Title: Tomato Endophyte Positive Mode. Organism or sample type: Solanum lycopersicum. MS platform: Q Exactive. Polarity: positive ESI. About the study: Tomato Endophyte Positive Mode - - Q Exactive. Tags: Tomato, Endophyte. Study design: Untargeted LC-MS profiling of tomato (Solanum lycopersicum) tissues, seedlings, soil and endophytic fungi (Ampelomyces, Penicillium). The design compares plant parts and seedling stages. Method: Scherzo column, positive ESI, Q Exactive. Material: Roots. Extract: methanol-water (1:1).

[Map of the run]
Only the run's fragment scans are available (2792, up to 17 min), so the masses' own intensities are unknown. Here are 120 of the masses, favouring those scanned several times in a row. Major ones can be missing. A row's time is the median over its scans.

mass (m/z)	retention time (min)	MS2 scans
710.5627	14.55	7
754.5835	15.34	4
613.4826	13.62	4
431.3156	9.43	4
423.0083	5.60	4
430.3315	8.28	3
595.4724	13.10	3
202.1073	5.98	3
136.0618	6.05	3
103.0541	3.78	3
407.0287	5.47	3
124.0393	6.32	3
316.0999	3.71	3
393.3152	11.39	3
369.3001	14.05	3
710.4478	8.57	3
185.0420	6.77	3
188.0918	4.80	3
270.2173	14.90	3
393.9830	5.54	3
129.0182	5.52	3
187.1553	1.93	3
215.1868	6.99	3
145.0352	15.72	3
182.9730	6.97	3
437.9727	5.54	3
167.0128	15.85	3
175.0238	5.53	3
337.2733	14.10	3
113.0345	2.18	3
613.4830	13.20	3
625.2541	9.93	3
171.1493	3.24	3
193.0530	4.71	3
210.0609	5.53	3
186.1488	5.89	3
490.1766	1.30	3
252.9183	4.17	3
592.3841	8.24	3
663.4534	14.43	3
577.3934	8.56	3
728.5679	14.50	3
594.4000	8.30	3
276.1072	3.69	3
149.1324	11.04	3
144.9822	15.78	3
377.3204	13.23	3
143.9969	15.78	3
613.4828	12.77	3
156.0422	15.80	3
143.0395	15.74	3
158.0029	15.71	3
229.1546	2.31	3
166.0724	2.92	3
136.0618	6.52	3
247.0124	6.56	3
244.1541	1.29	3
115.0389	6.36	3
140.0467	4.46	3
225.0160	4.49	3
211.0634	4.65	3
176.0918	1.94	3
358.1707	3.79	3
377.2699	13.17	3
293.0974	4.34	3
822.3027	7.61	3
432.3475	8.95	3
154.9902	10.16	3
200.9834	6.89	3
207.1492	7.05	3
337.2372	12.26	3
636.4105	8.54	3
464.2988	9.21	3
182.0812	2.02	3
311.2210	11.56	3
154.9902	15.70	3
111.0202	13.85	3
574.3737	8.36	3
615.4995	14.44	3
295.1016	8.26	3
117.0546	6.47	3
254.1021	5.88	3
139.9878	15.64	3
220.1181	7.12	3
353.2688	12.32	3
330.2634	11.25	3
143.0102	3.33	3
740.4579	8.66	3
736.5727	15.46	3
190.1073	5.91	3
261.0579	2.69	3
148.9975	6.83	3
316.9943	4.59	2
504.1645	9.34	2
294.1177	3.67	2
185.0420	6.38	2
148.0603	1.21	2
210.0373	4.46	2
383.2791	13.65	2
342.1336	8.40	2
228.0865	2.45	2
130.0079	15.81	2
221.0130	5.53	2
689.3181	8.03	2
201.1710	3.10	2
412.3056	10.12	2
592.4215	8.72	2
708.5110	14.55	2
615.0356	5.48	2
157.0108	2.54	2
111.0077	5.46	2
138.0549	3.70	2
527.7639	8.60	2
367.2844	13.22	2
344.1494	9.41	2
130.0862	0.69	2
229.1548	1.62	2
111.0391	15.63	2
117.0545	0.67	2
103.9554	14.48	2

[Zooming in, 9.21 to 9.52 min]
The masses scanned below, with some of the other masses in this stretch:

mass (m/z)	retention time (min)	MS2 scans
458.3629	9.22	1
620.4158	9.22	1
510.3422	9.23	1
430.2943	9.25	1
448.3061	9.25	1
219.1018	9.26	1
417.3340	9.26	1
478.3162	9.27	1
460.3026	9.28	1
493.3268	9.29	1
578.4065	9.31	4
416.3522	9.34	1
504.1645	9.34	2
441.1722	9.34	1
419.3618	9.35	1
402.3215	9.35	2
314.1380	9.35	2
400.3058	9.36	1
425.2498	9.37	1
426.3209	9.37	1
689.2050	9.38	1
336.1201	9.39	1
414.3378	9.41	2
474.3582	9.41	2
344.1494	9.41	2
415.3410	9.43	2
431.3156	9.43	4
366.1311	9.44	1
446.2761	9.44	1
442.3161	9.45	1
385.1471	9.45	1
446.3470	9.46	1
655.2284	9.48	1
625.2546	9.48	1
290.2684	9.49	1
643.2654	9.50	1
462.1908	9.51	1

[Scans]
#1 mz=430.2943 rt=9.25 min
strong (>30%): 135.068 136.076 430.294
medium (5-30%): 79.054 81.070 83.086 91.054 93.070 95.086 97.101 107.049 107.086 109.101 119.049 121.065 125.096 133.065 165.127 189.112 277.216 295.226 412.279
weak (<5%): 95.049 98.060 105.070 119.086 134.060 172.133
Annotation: The ion is C26H40NO4+. (p = 0.97).
Peak assignments: 430.294 C26H40NO4+ (precursor); 295.226 C18H31O3+; 277.216 C18H29O2+; 189.112 C9H17O4+; 172.133 C9H18NO2+; 165.127 C11H17O+; 136.076 C8H10NO+; 135.068 C8H9NO+•; 134.060 C8H8NO+; 133.065 C9H9O+; 125.096 C8H13O+; 121.065 C8H9O+; 119.086 C9H11+; 119.049 C8H7O+; 109.101 C8H13+; 107.086 C8H11+; 107.049 C7H7O+; 105.070 C8H9+; 98.060 C5H8NO+; 97.101 C7H13+; 95.086 C7H11+; 95.049 C6H7O+; 93.070 C7H9+; 91.054 C7H7+; 83.086 C6H11+; 81.070 C6H9+; 79.054 C6H7+

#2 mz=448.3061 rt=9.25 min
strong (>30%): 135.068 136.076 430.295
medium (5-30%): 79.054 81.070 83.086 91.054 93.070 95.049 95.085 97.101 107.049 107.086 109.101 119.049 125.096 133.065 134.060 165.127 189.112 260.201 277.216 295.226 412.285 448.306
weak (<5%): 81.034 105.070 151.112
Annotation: The ion is C26H42NO5+. (p = 0.99).
Peak assignments: 448.306 C26H42NO5+ (precursor); 430.295 C26H40NO4+; 412.285 C26H38NO3+; 295.226 C18H31O3+; 277.216 C18H29O2+; 260.201 C17H26NO+; 189.112 C9H17O4+; 165.127 C11H17O+; 136.076 C8H10NO+; 135.068 C8H9NO+•; 134.060 C8H8NO+; 133.065 C9H9O+; 125.096 C8H13O+; 119.049 C8H7O+; 109.101 C8H13+; 107.086 C8H11+; 107.049 C7H7O+; 105.070 C8H9+; 97.101 C7H13+; 95.085 C7H11+; 95.049 C6H7O+; 93.070 C7H9+; 91.054 C7H7+; 83.086 C6H11+; 81.070 C6H9+; 79.054 C6H7+

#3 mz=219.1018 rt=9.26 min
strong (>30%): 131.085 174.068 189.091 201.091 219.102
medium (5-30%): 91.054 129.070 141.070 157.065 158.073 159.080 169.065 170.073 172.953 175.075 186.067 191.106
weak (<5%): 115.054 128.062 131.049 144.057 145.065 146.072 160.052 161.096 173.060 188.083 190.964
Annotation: The ion is C13H15O3+. (p = 1.00).
Peak assignments: 219.102 C13H15O3+ (precursor); 201.091 C13H13O2+; 191.106 C12H15O2+; 189.091 C12H13O2+; 186.067 C12H10O2+•; 175.075 C11H11O2+; 174.068 C11H10O2+•; 169.065 C12H9O+; 161.096 C11H13O+; 159.080 C11H11O+; 158.073 C11H10O+•; 157.065 C11H9O+; 145.065 C10H9O+; 141.070 C11H9+; 131.085 C10H11+; 131.049 C9H7O+; 129.070 C10H9+; 115.054 C9H7+; 91.054 C7H7+

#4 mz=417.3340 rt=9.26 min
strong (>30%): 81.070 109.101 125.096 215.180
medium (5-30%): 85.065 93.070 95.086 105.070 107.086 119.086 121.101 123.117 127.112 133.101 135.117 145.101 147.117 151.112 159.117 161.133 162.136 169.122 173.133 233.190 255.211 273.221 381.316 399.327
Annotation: C27H45O3+; most likely C27H44O3 as [M+H]+. No structure assigned. (p = 0.89).
Peak assignments: 399.327 C27H43O2+; 381.316 C27H41O+; 273.221 C19H29O+; 255.211 C19H27+; 233.190 C16H25O+; 215.180 C16H23+; 173.133 C13H17+; 169.122 C10H17O2+; 161.133 C12H17+; 159.117 C12H15+; 151.112 C10H15O+; 147.117 C11H15+; 145.101 C11H13+; 135.117 C10H15+; 133.101 C10H13+; 127.112 C8H15O+; 125.096 C8H13O+; 123.117 C9H15+; 121.101 C9H13+; 119.086 C9H11+; 109.101 C8H13+; 107.086 C8H11+; 105.070 C8H9+; 95.086 C7H11+; 93.070 C7H9+; 85.065 C5H9O+; 81.070 C6H9+
Structure candidates for C27H44O3 [M+H]+, most likely first: CC1CCC2(OC1)OC1CC3C4CCC5CCC(O)CC5(C)C4CCC3(C)C1C2C 0.09; CC1=C(CCC(C)CO)OC2CC3C4CCC5CC(O)CCC5(C)C4CCC3(C)C12 0.04; CC1CCC2(OC1)OC1CC3C4CCC5CCCCC5(C)C4CCC3(C)C1(O)C2C 0.04; Spirostan-23-ol, CC1COC2(OC3CC4C5CCC6CCCCC6(C)C5CCC4(C)C3C2C)C(O)C1 0.04; not listed 0.79

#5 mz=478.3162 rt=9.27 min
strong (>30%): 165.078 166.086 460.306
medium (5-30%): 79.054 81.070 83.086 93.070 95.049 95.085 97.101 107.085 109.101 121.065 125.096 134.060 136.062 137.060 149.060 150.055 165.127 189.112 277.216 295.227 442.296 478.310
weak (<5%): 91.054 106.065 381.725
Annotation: The ion is C27H44NO6+. (p = 0.96).
Peak assignments: 460.306 C27H42NO5+; 442.296 C27H40NO4+; 295.227 C18H31O3+; 277.216 C18H29O2+; 189.112 C9H17O4+; 166.086 C9H12NO2+; 165.127 C11H17O+; 165.078 C9H11NO2+•; 150.055 C8H8NO2+; 149.060 C9H9O2+; 137.060 C8H9O2+; 134.060 C8H8NO+; 125.096 C8H13O+; 121.065 C8H9O+; 109.101 C8H13+; 107.085 C8H11+; 106.065 C7H8N+; 97.101 C7H13+; 95.085 C7H11+; 95.049 C6H7O+; 93.070 C7H9+; 91.054 C7H7+; 83.086 C6H11+; 81.070 C6H9+; 79.054 C6H7+

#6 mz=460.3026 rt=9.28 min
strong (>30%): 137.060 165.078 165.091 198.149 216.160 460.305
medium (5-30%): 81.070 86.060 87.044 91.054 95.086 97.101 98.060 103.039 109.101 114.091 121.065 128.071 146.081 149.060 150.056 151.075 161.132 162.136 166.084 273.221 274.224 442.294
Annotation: Small ions: 161.132 C12H17+, 146.081 C6H12NO3+, 128.071 C6H10NO2+, 121.065 C8H9O+, 114.091 C6H12NO+, 109.101 C8H13+, 103.039 C4H7O3+, 98.060 C5H8NO+, 97.101 C7H13+, 95.086 C7H11+, 91.054 C7H7+, 87.044 C4H7O2+, 86.060 C4H8NO+, 81.070 C6H9+. Formula candidates: C22H42N3O7+, score 0.09.

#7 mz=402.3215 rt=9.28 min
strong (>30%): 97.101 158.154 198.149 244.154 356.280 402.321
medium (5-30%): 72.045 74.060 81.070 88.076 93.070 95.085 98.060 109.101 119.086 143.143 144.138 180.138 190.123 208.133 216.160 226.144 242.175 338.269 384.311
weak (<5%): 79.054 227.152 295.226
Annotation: Tentative composition C22H44NO5+. (p = 0.50).
Peak assignments: 402.321 C22H44NO5+ (precursor); 384.311 C22H42NO4+; 356.280 C20H38NO4+; 338.269 C20H36NO3+; 244.154 C12H22NO4+; 242.175 C13H24NO3+; 216.160 C11H22NO3+; 208.133 C12H18NO2+; 198.149 C11H20NO2+; 190.123 C12H16NO+; 180.138 C11H18NO+; 158.154 C9H20NO+; 144.138 C8H18NO+; 143.143 C9H19O+; 119.086 C9H11+; 109.101 C8H13+; 98.060 C5H8NO+; 97.101 C7H13+; 95.085 C7H11+; 93.070 C7H9+; 88.076 C4H10NO+; 81.070 C6H9+; 79.054 C6H7+; 74.060 C3H8NO+; 72.045 C3H6NO+

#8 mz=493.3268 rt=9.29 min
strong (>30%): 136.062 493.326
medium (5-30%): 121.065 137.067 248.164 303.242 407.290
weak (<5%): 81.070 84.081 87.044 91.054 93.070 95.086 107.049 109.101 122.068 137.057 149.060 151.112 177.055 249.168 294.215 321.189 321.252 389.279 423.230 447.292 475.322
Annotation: Small ions: 136.062 C5H6N5+, 121.065 C8H9O+, 109.101 C8H13+, 95.086 C7H11+, 93.070 C7H9+, 91.054 C7H7+, 87.044 C4H7O2+, 84.081 C5H10N+, 81.070 C6H9+. Commonly read as 136.062 (protonated adenine), though other structures fit.

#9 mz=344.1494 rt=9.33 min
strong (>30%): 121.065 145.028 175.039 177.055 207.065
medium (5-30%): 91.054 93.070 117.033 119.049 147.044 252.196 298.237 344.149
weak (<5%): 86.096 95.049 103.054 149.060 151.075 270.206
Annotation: The ion is C19H22NO5+. (p = 1.00). Class: Cinnamic acids and derivatives.
Peak assignments: 344.149 C19H22NO5+ (precursor); 207.065 C11H11O4+; 177.055 C10H9O3+; 175.039 C10H7O3+; 151.075 C9H11O2+; 147.044 C9H7O2+; 145.028 C9H5O2+; 121.065 C8H9O+; 119.049 C8H7O+; 117.033 C8H5O+; 93.070 C7H9+; 91.054 C7H7+

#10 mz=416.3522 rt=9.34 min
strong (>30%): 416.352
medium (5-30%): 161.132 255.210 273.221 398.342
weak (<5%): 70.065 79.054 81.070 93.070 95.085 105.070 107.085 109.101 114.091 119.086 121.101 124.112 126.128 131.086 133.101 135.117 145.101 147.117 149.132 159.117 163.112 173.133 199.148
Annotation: Putatively Tomatidine (C27H45NO2, [M+H]+): CC1CCC2(NC1)OC1CC3C4CCC5CC(O)CCC5(C)C4CCC3(C)C1C2C Regioisomers cannot be ruled out by MS2. (Lipids and lipid-like molecules > Steroids and steroid derivatives).
Peak assignments: 416.352 C27H46NO2+ (precursor); 398.342 C27H44NO+; 273.221 C19H29O+; 255.210 C19H27+; 199.148 C15H19+; 173.133 C13H17+; 163.112 C11H15O+; 161.132 C12H17+; 159.117 C12H15+; 149.132 C11H17+; 147.117 C11H15+; 145.101 C11H13+; 135.117 C10H15+; 133.101 C10H13+; 131.086 C10H11+; 126.128 C8H16N+; 124.112 C8H14N+; 121.101 C9H13+; 119.086 C9H11+; 114.091 C6H12NO+; 109.101 C8H13+; 107.085 C8H11+; 105.070 C8H9+; 95.085 C7H11+; 93.070 C7H9+; 81.070 C6H9+; 79.054 C6H7+; 70.065 C4H8N+

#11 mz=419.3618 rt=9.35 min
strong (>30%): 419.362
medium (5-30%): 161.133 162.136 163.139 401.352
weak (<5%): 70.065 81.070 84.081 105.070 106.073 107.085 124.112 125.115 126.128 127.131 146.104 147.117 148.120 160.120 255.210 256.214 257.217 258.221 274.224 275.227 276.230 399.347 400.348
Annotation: C26H47N2O2+ fits the precursor's mass; [M+H]+ of C26H46N2O2. Structure not assigned.
Peak assignments: 419.362 C26H47N2O2+ (precursor); 401.352 C26H45N2O+; 161.133 C12H17+; 147.117 C11H15+; 126.128 C8H16N+; 124.112 C8H14N+; 107.085 C8H11+; 105.070 C8H9+; 84.081 C5H10N+; 81.070 C6H9+; 70.065 C4H8N+

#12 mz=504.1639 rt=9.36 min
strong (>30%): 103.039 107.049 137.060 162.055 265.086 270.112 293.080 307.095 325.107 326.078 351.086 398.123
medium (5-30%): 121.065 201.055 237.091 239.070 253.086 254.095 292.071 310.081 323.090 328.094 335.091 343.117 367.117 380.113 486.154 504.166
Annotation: Tentative composition C28H26NO8+. (p = 0.55).
Peak assignments: 504.166 C28H26NO8+ (precursor); 486.154 C28H24NO7+; 398.123 C21H20NO7+; 380.113 C21H18NO6+; 367.117 C21H19O6+; 351.086 C20H15O6+; 343.117 C19H19O6+; 335.091 C20H15O5+; 328.094 C18H16O6+•; 326.078 C18H14O6+•; 325.107 C19H17O5+; 323.090 C19H15O5+; 307.095 C19H15O4+; 293.080 C18H13O4+; 270.112 C16H16NO3+; 265.086 C17H13O3+; 254.095 C16H14O3+•; 253.086 C16H13O3+; 239.070 C15H11O3+; 237.091 C16H13O2+; 201.055 C12H9O3+; 162.055 C9H8NO2+; 137.060 C8H9O2+; 121.065 C8H9O+; 107.049 C7H7O+; 103.039 C4H7O3+

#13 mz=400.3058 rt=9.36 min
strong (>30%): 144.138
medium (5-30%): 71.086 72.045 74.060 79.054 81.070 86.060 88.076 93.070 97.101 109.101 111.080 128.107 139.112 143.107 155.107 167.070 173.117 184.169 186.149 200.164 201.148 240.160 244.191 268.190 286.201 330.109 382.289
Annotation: Tentative composition C22H42NO5+. This scan alone may not settle the call. (p = 0.87).
Peak assignments: 286.201 C15H28NO4+; 268.190 C15H26NO3+; 244.191 C13H26NO3+; 240.160 C13H22NO3+; 201.148 C11H21O3+; 200.164 C11H22NO2+; 186.149 C10H20NO2+; 184.169 C11H22NO+; 173.117 C9H17O3+; 167.070 C9H11O3+; 155.107 C9H15O2+; 144.138 C8H18NO+; 143.107 C8H15O2+; 139.112 C9H15O+; 128.107 C7H14NO+; 111.080 C7H11O+; 109.101 C8H13+; 97.101 C7H13+; 93.070 C7H9+; 88.076 C4H10NO+; 86.060 C4H8NO+; 81.070 C6H9+; 79.054 C6H7+; 74.060 C3H8NO+; 72.045 C3H6NO+; 71.086 C5H11+

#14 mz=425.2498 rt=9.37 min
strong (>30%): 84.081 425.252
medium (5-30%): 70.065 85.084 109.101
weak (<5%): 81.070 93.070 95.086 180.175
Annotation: Small ions: 109.101 C8H13+, 84.081 C5H10N+, 70.065 C4H8N+. Commonly read as 84.081 (lysine or pipecolate immonium), though other structures fit.

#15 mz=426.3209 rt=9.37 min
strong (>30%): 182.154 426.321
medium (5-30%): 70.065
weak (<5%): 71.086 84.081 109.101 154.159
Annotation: Tentative composition C24H44NO5+. (p = 0.58).
Peak assignments: 426.321 C24H44NO5+ (precursor); 182.154 C11H20NO+; 70.065 C4H8N+

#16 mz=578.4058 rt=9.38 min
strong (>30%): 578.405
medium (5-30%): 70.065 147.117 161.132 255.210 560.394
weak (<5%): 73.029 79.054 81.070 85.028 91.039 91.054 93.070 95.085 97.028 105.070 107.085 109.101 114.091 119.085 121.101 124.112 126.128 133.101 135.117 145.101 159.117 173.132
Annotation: The ion is C33H56NO7+. (p = 1.00). Class: Steroids and steroid derivatives.
Peak assignments: 578.405 C33H56NO7+ (precursor); 560.394 C33H54NO6+; 255.210 C19H27+; 173.132 C13H17+; 161.132 C12H17+; 159.117 C12H15+; 147.117 C11H15+; 145.101 C11H13+; 135.117 C10H15+; 133.101 C10H13+; 126.128 C8H16N+; 124.112 C8H14N+; 121.101 C9H13+; 119.085 C9H11+; 114.091 C6H12NO+; 109.101 C8H13+; 107.085 C8H11+; 105.070 C8H9+; 97.028 C5H5O2+; 95.085 C7H11+; 93.070 C7H9+; 91.054 C7H7+; 91.039 C3H7O3+; 85.028 C4H5O2+; 81.070 C6H9+; 79.054 C6H7+; 73.029 C3H5O2+; 70.065 C4H8N+

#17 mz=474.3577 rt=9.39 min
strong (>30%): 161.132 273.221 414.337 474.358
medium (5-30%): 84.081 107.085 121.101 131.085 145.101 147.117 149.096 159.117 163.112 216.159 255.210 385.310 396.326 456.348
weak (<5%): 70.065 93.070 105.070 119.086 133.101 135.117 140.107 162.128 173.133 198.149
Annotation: The ion is C29H48NO4+. (p = 1.00). Class: Steroids and steroid derivatives.
Peak assignments: 474.358 C29H48NO4+ (precursor); 456.348 C29H46NO3+; 414.337 C27H44NO2+; 396.326 C27H42NO+; 385.310 C26H41O2+; 273.221 C19H29O+; 255.210 C19H27+; 216.159 C11H22NO3+; 198.149 C11H20NO2+; 163.112 C11H15O+; 162.128 C11H16N+; 161.132 C12H17+; 159.117 C12H15+; 149.096 C10H13O+; 147.117 C11H15+; 145.101 C11H13+; 140.107 C8H14NO+; 131.085 C10H11+; 121.101 C9H13+; 107.085 C8H11+; 105.070 C8H9+; 84.081 C5H10N+

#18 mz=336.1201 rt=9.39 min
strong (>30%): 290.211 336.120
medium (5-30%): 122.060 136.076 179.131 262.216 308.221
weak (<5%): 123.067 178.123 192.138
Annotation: The ion is C18H19NNaO4+. This ion alone may not settle the call.

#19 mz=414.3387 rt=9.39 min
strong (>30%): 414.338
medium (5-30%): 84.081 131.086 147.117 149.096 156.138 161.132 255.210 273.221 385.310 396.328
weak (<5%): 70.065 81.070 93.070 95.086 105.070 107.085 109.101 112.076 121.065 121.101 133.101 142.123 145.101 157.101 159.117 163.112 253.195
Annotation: The ion is C27H44NO2+. (p = 1.00). Class: Steroids and steroid derivatives.
Peak assignments: 414.338 C27H44NO2+ (precursor); 396.328 C27H42NO+; 385.310 C26H41O2+; 273.221 C19H29O+; 255.210 C19H27+; 253.195 C19H25+; 163.112 C11H15O+; 161.132 C12H17+; 159.117 C12H15+; 157.101 C12H13+; 156.138 C9H18NO+; 149.096 C10H13O+; 147.117 C11H15+; 145.101 C11H13+; 142.123 C8H16NO+; 133.101 C10H13+; 131.086 C10H11+; 121.101 C9H13+; 121.065 C8H9O+; 112.076 C6H10NO+; 109.101 C8H13+; 107.085 C8H11+; 105.070 C8H9+; 95.086 C7H11+; 93.070 C7H9+; 84.081 C5H10N+; 81.070 C6H9+; 70.065 C4H8N+
Structure candidates for C27H43NO2 [M+H]+, most likely first: CC1CNC2=C(C1)OC1CC3C4CCC5CC(O)CCC5(C)C4CCC3(C)C1C2C 0.10; CC1C=CC2(NC1)OC1CC3C4CCC5CC(O)CCC5(C)C4CCC3(C)C1C2C (in silico) 0.07; CC1CN=C(C(C)C2CCC3C4CCC5CC(O)CCC5(C)C4CCC23C)C(=O)C1 0.04; not listed 0.79

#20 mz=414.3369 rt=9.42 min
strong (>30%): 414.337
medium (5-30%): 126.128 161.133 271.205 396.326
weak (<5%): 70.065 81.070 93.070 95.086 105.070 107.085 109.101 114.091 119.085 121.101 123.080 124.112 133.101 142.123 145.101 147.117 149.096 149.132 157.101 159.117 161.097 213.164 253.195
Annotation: The ion is C27H44NO2+. (p = 1.00). Class: Steroids and steroid derivatives.
Peak assignments: 414.337 C27H44NO2+ (precursor); 396.326 C27H42NO+; 271.205 C19H27O+; 253.195 C19H25+; 213.164 C16H21+; 161.133 C12H17+; 161.097 C11H13O+; 159.117 C12H15+; 149.132 C11H17+; 147.117 C11H15+; 133.101 C10H13+; 126.128 C8H16N+; 124.112 C8H14N+; 123.080 C8H11O+; 121.101 C9H13+; 119.085 C9H11+; 114.091 C6H12NO+; 109.101 C8H13+; 107.085 C8H11+; 105.070 C8H9+; 95.086 C7H11+; 93.070 C7H9+; 81.070 C6H9+; 70.065 C4H8N+

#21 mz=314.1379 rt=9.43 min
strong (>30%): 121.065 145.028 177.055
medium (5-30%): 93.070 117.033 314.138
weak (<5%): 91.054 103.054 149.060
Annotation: C18H19NO4, seen as [M+H]+. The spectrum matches feruloyltyramine, Oc1ccc(CCNC(=O)C=Cc2ccc(O)c(OC)c2)cc1 (MSI level 2).
Peak assignments: 314.138 C18H20NO4+ (precursor); 177.055 C10H9O3+ feruloyl acylium; 149.060 C9H9O2+ (piece *C=Cc1ccc(O)c(OC)c1); 145.028 C9H5O2+; 121.065 C8H9O+ (piece *CCc1ccc(O)cc1); 117.033 C8H5O+; 103.054 C8H7+; 93.070 C7H9+; 91.054 C7H7+ benzyl/tropylium

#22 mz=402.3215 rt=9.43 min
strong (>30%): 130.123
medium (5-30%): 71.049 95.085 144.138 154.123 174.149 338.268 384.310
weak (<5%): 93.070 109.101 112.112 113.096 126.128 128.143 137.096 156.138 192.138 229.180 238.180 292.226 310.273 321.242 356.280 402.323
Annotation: C22H44NO5+; most likely C22H43NO5 as [M+H]+. No structure assigned. (p = 0.91).
Peak assignments: 402.323 C22H44NO5+ (precursor); 384.310 C22H42NO4+; 338.268 C20H36NO3+; 174.149 C9H20NO2+; 156.138 C9H18NO+; 154.123 C9H16NO+; 144.138 C8H18NO+; 130.123 C7H16NO+; 109.101 C8H13+; 95.085 C7H11+; 71.049 C4H7O+

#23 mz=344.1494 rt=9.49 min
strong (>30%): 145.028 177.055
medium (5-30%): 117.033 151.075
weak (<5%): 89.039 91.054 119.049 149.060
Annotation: [M+H]+, C19H21NO5, COc1cc(C=CC(O)=NCCc2ccc(O)c(OC)c2)ccc1O, n-feruloyl-3-methoxytyramine [level 2] Isomers are not excluded.
Peak assignments: 177.055 C10H9O3+; 151.075 C9H11O2+; 149.060 C9H9O2+; 145.028 C9H5O2+; 119.049 C8H7O+; 117.033 C8H5O+

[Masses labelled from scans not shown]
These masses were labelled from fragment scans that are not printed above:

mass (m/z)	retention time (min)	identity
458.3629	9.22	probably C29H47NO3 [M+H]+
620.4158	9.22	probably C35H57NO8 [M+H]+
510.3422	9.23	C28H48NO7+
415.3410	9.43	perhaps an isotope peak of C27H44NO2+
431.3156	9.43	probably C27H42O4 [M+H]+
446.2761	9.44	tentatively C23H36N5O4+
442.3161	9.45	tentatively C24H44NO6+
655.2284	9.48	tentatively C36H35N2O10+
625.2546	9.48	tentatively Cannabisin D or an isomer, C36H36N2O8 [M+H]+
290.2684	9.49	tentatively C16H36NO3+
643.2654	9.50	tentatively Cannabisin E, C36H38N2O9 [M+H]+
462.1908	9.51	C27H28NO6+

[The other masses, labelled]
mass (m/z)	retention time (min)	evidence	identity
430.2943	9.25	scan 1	C26H40NO4+
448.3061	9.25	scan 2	C26H42NO5+
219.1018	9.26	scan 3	C13H15O3+
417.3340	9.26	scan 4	probably C27H44O3 [M+H]+
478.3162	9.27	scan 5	C27H44NO6+
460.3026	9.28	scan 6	not assigned
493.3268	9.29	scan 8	not assigned
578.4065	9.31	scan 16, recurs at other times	C33H56NO7+ (perhaps background, or a peak's tail)
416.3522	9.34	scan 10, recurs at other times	putatively Tomatidine, C27H45NO2 [M+H]+ (perhaps background, or a peak's tail)
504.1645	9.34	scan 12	tentatively C28H26NO8+
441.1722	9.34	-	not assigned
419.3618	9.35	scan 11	probably C26H46N2O2 [M+H]+
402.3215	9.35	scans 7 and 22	probably C22H43NO5 [M+H]+
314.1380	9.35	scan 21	putatively feruloyltyramine, C18H19NO4 [M+H]+
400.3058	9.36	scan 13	tentatively C22H42NO5+
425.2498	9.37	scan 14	not assigned
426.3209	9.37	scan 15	tentatively C24H44NO5+
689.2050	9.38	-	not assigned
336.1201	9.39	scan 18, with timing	probably [M+Na]+ of the molecule that gives 314.1380 (putatively feruloyltyramine)
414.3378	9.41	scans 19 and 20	C27H44NO2+
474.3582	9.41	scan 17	C29H48NO4+
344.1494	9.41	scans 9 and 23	putatively n-feruloyl-3-methoxytyramine, C19H21NO5 [M+H]+
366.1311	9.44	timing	probably [M+Na]+ of the molecule that gives 344.1494 (putatively n-feruloyl-3-methoxytyramine)
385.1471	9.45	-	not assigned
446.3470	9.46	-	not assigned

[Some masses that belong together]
- At 9.35 min, 2 masses probably come from one molecule, putatively feruloyltyramine (C18H19NO4): 314.1380 [M+H]+ and 336.1201 [M+Na]+.
- At 9.41 min, 2 masses probably come from one molecule, putatively n-feruloyl-3-methoxytyramine (C19H21NO5): 344.1494 [M+H]+ and 366.1311 [M+Na]+.